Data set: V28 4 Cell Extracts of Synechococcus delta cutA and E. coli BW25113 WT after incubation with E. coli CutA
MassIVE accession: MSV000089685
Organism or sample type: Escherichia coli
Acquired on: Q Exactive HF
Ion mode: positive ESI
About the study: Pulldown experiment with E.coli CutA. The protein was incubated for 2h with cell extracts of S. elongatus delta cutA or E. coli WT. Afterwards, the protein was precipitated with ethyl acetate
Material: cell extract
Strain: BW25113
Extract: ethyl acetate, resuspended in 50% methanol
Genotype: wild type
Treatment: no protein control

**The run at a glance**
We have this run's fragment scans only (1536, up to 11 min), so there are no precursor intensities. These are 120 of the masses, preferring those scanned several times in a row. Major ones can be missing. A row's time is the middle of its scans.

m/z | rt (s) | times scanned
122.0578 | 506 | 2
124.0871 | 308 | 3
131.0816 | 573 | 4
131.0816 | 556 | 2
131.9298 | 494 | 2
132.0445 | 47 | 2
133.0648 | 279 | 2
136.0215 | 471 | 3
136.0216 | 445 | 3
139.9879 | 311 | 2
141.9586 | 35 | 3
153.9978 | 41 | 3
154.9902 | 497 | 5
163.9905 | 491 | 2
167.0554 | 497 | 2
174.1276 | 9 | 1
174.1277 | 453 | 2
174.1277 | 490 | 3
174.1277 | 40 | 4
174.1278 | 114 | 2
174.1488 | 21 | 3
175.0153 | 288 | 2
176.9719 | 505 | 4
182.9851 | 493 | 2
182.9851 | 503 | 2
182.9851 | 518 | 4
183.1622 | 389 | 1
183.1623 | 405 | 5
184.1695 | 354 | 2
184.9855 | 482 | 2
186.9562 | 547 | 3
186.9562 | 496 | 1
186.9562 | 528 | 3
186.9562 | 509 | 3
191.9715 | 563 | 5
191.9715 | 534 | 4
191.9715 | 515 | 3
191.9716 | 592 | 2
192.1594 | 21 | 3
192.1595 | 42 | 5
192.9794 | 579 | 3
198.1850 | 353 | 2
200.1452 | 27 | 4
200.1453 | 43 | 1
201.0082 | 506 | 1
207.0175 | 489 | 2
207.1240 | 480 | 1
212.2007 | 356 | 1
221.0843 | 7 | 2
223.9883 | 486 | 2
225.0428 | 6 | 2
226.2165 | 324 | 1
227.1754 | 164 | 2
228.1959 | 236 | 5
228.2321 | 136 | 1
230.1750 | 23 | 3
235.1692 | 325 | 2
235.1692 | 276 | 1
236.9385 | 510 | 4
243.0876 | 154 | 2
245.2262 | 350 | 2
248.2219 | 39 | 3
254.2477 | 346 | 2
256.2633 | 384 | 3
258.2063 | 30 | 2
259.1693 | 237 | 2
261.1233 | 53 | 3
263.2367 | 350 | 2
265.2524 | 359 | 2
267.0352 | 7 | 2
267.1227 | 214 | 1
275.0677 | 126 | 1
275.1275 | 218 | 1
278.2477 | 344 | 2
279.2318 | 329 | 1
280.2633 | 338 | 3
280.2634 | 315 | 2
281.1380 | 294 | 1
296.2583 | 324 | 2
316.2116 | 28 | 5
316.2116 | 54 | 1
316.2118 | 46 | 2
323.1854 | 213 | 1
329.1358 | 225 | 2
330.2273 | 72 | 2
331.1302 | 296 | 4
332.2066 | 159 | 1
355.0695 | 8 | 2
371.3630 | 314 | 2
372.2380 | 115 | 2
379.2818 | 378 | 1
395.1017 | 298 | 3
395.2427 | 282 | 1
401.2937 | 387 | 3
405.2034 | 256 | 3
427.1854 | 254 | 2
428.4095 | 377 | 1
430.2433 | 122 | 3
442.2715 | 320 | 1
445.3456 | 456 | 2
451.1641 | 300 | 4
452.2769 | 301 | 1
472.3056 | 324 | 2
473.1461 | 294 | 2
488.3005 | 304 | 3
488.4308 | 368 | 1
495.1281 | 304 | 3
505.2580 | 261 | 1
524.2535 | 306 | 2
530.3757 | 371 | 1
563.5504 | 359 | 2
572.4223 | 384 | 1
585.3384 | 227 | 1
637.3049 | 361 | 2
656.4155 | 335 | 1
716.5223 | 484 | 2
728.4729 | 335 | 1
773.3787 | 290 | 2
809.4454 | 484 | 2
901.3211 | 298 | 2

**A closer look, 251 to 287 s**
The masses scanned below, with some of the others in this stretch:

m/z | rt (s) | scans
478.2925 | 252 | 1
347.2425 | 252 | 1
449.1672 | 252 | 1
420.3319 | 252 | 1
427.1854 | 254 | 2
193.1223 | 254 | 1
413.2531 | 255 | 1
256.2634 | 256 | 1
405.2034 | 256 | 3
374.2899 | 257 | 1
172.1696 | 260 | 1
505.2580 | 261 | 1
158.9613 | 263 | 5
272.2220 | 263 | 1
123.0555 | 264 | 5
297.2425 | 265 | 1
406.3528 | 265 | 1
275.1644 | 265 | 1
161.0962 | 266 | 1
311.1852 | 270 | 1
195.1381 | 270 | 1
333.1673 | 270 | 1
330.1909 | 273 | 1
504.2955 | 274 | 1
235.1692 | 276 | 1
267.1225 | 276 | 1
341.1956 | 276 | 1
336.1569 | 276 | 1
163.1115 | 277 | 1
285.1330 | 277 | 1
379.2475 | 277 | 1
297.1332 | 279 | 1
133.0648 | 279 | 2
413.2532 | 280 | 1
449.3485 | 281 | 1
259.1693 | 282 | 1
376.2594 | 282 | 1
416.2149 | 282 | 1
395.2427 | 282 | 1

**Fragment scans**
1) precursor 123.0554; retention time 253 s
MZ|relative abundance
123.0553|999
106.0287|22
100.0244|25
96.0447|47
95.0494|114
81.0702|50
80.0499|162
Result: [M+H]+ of C6H6N2O, probably Nicotinamide, NC(=O)c1cccnc1. Likely class: Pyridines and derivatives.
Annotated peaks:
  80.0499: C5H6N+ loss of HNCO
  96.0447: C5H6NO+ loss of HCN
  106.0287: C6H4NO+ loss of NH3
  123.0553: precursor
Possible structures for C6H6N2O [M+H]+ (probability):
  Nicotinamide, NC(=O)c1cccnc1, p=82%
  none of these, p=18%

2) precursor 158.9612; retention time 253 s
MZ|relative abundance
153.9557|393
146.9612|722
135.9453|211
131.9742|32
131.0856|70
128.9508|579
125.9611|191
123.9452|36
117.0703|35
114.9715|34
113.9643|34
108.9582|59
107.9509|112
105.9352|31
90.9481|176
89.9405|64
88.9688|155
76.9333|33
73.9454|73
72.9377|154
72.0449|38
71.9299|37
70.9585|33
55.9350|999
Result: Reads as inorganic or metal-containing ion.

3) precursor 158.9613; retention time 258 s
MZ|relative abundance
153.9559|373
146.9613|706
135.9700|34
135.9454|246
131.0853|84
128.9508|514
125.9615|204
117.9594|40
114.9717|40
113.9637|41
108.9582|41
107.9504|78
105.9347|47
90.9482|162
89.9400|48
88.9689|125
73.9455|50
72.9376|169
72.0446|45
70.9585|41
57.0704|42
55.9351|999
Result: Reads as salt cluster ion.

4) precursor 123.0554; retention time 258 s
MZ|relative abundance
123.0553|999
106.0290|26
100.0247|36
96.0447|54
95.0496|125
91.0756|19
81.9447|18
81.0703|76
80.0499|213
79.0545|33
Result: [M+H]+ of C6H6N2O, probably Nicotinamide, NC(=O)c1cccnc1. Likely class: Pyridines and derivatives.
Annotated peaks:
  80.0499: C5H6N+ loss of HNCO
  96.0447: C5H6NO+ loss of HCN
  106.0290: C6H4NO+ loss of NH3
  123.0553: precursor
Possible structures for C6H6N2O [M+H]+ (probability):
  Nicotinamide, NC(=O)c1cccnc1, p=81%
  none of these, p=19%

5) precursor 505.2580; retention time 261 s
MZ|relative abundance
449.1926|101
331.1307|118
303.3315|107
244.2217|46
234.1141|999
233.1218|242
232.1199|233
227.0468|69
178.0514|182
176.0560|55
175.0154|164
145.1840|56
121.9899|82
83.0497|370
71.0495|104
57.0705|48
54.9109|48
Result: By mass alone: 83.0497 C5H7O+, 71.0495 C4H7O+. Formula: undetermined. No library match.

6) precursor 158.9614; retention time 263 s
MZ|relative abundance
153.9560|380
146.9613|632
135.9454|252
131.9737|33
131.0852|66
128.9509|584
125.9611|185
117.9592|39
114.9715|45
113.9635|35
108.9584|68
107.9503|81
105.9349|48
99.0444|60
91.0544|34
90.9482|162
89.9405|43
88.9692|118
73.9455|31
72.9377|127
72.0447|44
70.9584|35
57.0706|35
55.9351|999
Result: Reads as salt cluster ion.

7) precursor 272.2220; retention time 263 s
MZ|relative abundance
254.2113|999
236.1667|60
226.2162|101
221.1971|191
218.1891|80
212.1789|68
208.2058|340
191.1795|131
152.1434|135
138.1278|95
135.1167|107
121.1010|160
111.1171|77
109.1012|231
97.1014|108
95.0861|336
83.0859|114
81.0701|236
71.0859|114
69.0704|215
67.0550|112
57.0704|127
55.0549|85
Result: Ion C15H30NO3+, likely [M+H]+ of C15H29NO3; structure open.
Annotated peaks:
  55.0549: C4H7+
  57.0704: C4H9+
  67.0550: C5H7+
  69.0704: C5H9+
  71.0859: C5H11+
  81.0701: C6H9+
  83.0859: C6H11+
  95.0861: C7H11+
  97.1014: C7H13+
  109.1012: C8H13+
  111.1171: C8H15+
  121.1010: C9H13+
  135.1167: C10H15+
  138.1278: C9H16N+
  152.1434: C10H18N+
  191.1795: C14H23+
  208.2058: C14H26N+ loss of CH2O2 + H2O
  226.2162: C14H28NO+ loss of CH2O2
  254.2113: C15H28NO2+ loss of H2O
Possible structures for C15H29NO3 [M+H]+ (probability):
  15-amino-15-oxopentadecanoic acid, NC(=O)CCCCCCCCCCCCCC(=O)O (in silico), p=16%
  none of these, p=84%

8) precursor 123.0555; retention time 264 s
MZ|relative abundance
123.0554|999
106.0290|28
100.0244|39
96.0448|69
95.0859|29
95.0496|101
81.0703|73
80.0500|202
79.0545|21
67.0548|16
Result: [M+H]+ of C6H6N2O, probably Nicotinamide, NC(=O)c1cccnc1. Likely class: Pyridines and derivatives.
Annotated peaks:
  67.0548: C5H7+ loss of CN2O
  80.0500: C5H6N+ loss of HNCO
  96.0448: C5H6NO+ loss of HCN
  106.0290: C6H4NO+ loss of NH3
  123.0554: precursor
Possible structures for C6H6N2O [M+H]+ (probability):
  Nicotinamide, NC(=O)c1cccnc1, p=83%
  none of these, p=17%

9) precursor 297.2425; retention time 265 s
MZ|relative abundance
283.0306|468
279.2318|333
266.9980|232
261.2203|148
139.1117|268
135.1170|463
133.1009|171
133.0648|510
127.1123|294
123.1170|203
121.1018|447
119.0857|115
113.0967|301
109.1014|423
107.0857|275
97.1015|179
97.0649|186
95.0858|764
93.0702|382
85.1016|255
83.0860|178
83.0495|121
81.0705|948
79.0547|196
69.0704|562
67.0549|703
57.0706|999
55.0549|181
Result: Tentatively the lipid FA 18:1;O2 (C18H34O4, [M+H-H2O]+).
Annotated peaks:
  55.0549: C4H7+
  57.0706: C4H9+
  67.0549: C5H7+
  69.0704: C5H9+
  79.0547: C6H7+
  81.0705: C6H9+
  83.0495: C5H7O+
  83.0860: C6H11+
  85.1016: C6H13+
  93.0702: C7H9+
  95.0858: C7H11+
  97.0649: C6H9O+
  97.1015: C7H13+
  107.0857: C8H11+
  109.1014: C8H13+
  113.0967: C7H13O+
  119.0857: C9H11+
  121.1018: C9H13+
  123.1170: C9H15+
  127.1123: C8H15O+
  133.0648: C9H9O+
  133.1009: C10H13+
  135.1170: C10H15+
  139.1117: C9H15O+
  279.2318: C18H31O2+ loss of H2O

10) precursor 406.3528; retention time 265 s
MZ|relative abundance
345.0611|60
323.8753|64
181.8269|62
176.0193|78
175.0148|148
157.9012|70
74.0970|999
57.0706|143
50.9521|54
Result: Ion formula probably C22H48NO5+. A better scan would help confirm this.
Annotated peaks:
  57.0706: C4H9+
  74.0970: C4H12N+

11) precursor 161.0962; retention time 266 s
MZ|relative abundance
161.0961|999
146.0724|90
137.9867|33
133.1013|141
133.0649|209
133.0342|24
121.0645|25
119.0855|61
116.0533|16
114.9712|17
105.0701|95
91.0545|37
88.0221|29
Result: Composition C11H13O+; not identified further.
Annotated peaks:
  91.0545: C7H7+ loss of C4H6O
  105.0701: C8H9+ loss of C3H4O
  119.0855: C9H11+ loss of C2H2O
  121.0645: C8H9O+ loss of C3H4
  133.0649: C9H9O+ loss of C2H4
  133.1013: C10H13+ loss of CO
  146.0724: C10H10O+•
  161.0961: precursor

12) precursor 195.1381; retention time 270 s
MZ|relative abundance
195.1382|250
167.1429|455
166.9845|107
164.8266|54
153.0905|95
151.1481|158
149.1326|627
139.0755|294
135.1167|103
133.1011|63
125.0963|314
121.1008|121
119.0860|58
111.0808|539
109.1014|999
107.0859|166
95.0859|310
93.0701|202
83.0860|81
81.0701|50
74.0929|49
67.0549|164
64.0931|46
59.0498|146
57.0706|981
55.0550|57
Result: Composition C12H19O2+; not identified further.
Annotated peaks:
  55.0550: C4H7+
  57.0706: C4H9+
  59.0498: C3H7O+
  67.0549: C5H7+
  81.0701: C6H9+
  83.0860: C6H11+
  93.0701: C7H9+
  95.0859: C7H11+
  107.0859: C8H11+ loss of C4H8O2
  109.1014: C8H13+ loss of C4H6O2
  111.0808: C7H11O+ loss of C5H8O
  119.0860: C9H11+ loss of C3H8O2
  121.1008: C9H13+ loss of C3H6O2
  125.0963: C8H13O+ loss of C4H6O
  133.1011: C10H13+ loss of C2H6O2
  135.1167: C10H15+ loss of C2H4O2
  139.0755: C8H11O2+ loss of C4H8
  149.1326: C11H17+ loss of CH2O2
  151.1481: C11H19+ loss of CO2
  153.0905: C9H13O2+ loss of C3H6
  167.1429: C11H19O+ loss of CO
  195.1382: precursor

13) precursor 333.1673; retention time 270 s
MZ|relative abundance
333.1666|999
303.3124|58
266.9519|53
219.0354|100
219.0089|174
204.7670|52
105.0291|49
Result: Ion formula probably C17H26NaO5+. This ion alone may not settle the call.

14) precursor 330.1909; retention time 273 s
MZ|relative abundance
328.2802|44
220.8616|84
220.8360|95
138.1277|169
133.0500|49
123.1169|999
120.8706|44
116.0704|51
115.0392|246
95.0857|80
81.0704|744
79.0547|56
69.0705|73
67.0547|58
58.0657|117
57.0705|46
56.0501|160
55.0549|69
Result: Ion C16H28NO6+, likely [M+H]+ of C16H27NO6; structure open. Likely class: Fatty Acyls.
Annotated peaks:
  55.0549: C4H7+
  56.0501: C3H6N+
  57.0705: C4H9+
  58.0657: C3H8N+
  67.0547: C5H7+
  69.0705: C5H9+
  79.0547: C6H7+
  81.0704: C6H9+
  95.0857: C7H11+
  115.0392: C5H7O3+
  116.0704: C5H10NO2+
  123.1169: C9H15+
  133.0500: C5H9O4+
  138.1277: C9H16N+

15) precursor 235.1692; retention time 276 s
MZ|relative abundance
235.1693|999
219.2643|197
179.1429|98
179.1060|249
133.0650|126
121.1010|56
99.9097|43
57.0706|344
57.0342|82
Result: Ion C15H23O2+, likely [M+H]+ of C15H22O2; structure open.
Annotated peaks:
  57.0342: C3H5O+
  57.0706: C4H9+
  121.1010: C9H13+
  133.0650: C9H9O+
  179.1429: C12H19O+ loss of C3H4O
  235.1693: precursor
Possible structures for C15H22O2 [M+H]+ (probability):
  3,5-Ditert-butyl-4-hydroxybenzaldehyde, CC(C)(C)c1cc(C=O)cc(C(C)(C)C)c1O, p=30%
  CCc1ccc(C(=O)OC(CC)C(C)C)cc1, p=7%
  none of these, p=63%

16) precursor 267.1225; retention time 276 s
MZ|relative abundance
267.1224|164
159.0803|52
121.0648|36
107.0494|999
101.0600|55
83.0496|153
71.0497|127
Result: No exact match. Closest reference: Phomopsolid B, CC=C(C)C(=O)OC1C=CC(=O)OC1C=CC(O)C(C)O ([M+H-H2O]+ 279.1227), shifted by -12.0000 (-C). Ion formula C14H19O5+. Treat the relationship as a lead only.
Annotated peaks:
  71.0497: C4H7O+
  83.0496: C5H7O+
  101.0600: C5H9O2+
  107.0494: C7H7O+
  121.0648: C8H9O+
  267.1224: precursor

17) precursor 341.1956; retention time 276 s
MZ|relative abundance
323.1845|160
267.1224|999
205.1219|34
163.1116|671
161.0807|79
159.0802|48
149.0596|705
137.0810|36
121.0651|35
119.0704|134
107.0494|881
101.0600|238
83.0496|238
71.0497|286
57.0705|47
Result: Ion C18H29O6+, likely [M+H]+ of C18H28O6; structure open. Likely class: Benzene and substituted derivatives.
Annotated peaks:
  57.0705: C4H9+
  71.0497: C4H7O+
  83.0496: C5H7O+
  101.0600: C5H9O2+
  107.0494: C7H7O+
  119.0704: C5H11O3+
  149.0596: C9H9O2+
  159.0802: C11H11O+
  161.0807: C7H13O4+
  163.1116: C11H15O+
  267.1224: C14H19O5+ loss of C4H10O
Possible structures for C18H28O6 [M+H]+ (probability):
  CC(C)(C)c1cc(CCC(=O)OCC(CO)(CO)CO)ccc1O (in silico), p=21%
  none of these, p=79%

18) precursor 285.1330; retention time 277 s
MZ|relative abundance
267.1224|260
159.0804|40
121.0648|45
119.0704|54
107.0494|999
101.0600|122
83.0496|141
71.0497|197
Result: Ion C14H21O6+, likely [M+H]+ of C14H20O6; structure open. Likely class: Fatty Acyls.
Annotated peaks:
  71.0497: C4H7O+
  83.0496: C5H7O+
  101.0600: C5H9O2+
  107.0494: C7H7O+
  119.0704: C5H11O3+
  121.0648: C8H9O+
  267.1224: C14H19O5+ loss of H2O
Possible structures for C14H20O6 [M+H]+ (probability):
  O=C(CCc1ccc(O)cc1)OCC(CO)(CO)CO (in silico), p=18%
  none of these, p=82%

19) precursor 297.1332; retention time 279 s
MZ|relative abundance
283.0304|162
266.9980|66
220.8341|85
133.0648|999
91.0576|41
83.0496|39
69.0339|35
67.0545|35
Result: Ion C15H21O6+, likely [M+H]+ of C15H20O6; structure open. Likely class: Benzene and substituted derivatives.
Annotated peaks:
  133.0648: C9H9O+

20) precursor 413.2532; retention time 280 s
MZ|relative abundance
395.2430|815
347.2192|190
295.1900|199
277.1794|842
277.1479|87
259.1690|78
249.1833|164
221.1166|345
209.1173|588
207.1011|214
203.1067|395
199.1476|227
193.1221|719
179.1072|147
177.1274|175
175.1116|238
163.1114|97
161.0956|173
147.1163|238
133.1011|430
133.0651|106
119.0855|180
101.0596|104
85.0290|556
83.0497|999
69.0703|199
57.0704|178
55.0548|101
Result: Ion C22H37O7+, likely [M+H]+ of C22H36O7; structure open.
Annotated peaks:
  55.0548: C4H7+
  57.0704: C4H9+
  69.0703: C5H9+
  83.0497: C5H7O+
  85.0290: C4H5O2+
  101.0596: C5H9O2+
  119.0855: C9H11+
  133.0651: C9H9O+
  133.1011: C10H13+
  147.1163: C11H15+
  161.0956: C11H13O+
  163.1114: C11H15O+
  175.1116: C12H15O+
  177.1274: C12H17O+
  179.1072: C11H15O2+
  193.1221: C12H17O2+
  199.1476: C15H19+
  203.1067: C13H15O2+
  207.1011: C12H15O3+
  209.1173: C12H17O3+
  277.1794: C17H25O3+
  295.1900: C17H27O4+
  395.2430: C22H35O6+ loss of H2O

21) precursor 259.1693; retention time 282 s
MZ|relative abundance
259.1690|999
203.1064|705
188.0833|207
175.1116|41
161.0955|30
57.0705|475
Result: Composition C17H23O2+; not identified further.
Annotated peaks:
  57.0705: C4H9+
  161.0955: C11H13O+ loss of C6H10O
  175.1116: C12H15O+ loss of C5H8O
  188.0833: C12H12O2+•
  203.1064: C13H15O2+ loss of C4H8
  259.1690: precursor

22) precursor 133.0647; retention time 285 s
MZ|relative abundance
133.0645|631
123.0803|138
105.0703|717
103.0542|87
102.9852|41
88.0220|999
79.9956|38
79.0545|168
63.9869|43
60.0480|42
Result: Composition C9H9O+; not identified further.

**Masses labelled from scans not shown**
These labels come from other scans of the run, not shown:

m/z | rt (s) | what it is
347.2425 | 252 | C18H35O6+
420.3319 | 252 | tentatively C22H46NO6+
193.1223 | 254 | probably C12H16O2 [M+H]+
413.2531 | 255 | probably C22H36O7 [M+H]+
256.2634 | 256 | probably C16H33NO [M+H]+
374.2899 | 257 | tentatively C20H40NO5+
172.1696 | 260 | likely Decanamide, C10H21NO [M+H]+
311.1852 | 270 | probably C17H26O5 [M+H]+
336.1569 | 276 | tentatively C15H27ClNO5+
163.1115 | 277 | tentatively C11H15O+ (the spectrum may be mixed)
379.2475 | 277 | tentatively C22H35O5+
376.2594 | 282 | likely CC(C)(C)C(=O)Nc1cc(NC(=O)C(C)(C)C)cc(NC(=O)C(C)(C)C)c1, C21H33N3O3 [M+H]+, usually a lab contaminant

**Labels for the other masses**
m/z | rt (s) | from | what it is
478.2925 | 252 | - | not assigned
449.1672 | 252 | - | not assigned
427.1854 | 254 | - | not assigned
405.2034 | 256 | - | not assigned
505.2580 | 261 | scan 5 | not assigned
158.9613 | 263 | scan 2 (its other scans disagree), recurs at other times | probably an inorganic or metal-containing ion (perhaps background, or a peak's tail)
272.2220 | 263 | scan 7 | probably C15H29NO3 [M+H]+
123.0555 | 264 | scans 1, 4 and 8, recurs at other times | likely Nicotinamide, C6H6N2O [M+H]+ (perhaps background, or a peak's tail)
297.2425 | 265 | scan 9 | tentatively FA 18:1;O2, C18H34O4 [M+H-H2O]+
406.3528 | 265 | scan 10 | tentatively C22H48NO5+
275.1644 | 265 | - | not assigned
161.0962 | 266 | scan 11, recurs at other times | C11H13O+ (perhaps background, or a peak's tail)
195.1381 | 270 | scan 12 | C12H19O2+
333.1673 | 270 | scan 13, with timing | probably [M+Na]+ of the molecule that gives 311.1852 (C17H26O5)
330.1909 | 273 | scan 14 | probably C16H27NO6 [M+H]+
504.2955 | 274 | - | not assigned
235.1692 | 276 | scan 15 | probably C15H22O2 [M+H]+
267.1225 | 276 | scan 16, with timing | probably [M+H-H2O]+ of the molecule that gives 285.1330 (C14H20O6)
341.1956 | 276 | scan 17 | probably C18H28O6 [M+H]+
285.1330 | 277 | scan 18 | probably C14H20O6 [M+H]+
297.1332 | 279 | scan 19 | probably C15H20O6 [M+H]+
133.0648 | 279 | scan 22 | probably C9H9O+
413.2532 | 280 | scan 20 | probably C22H36O7 [M+H]+
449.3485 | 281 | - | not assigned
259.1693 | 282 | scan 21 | C17H23O2+
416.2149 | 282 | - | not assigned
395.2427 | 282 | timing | probably [M+H-H2O]+ of the molecule that gives 413.2532 (C22H36O7)

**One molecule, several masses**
- At 270 s, 2 masses probably come from one molecule, C17H26O5: 311.1852 [M+H]+ and 333.1673 [M+Na]+.
- At 277 s, 2 masses probably come from one molecule, C14H20O6: 285.1330 [M+H]+ and 267.1225 [M+H-H2O]+.
- At 280 s, 2 masses probably come from one molecule, C22H36O7: 413.2532 [M+H]+ and 395.2427 [M+H-H2O]+.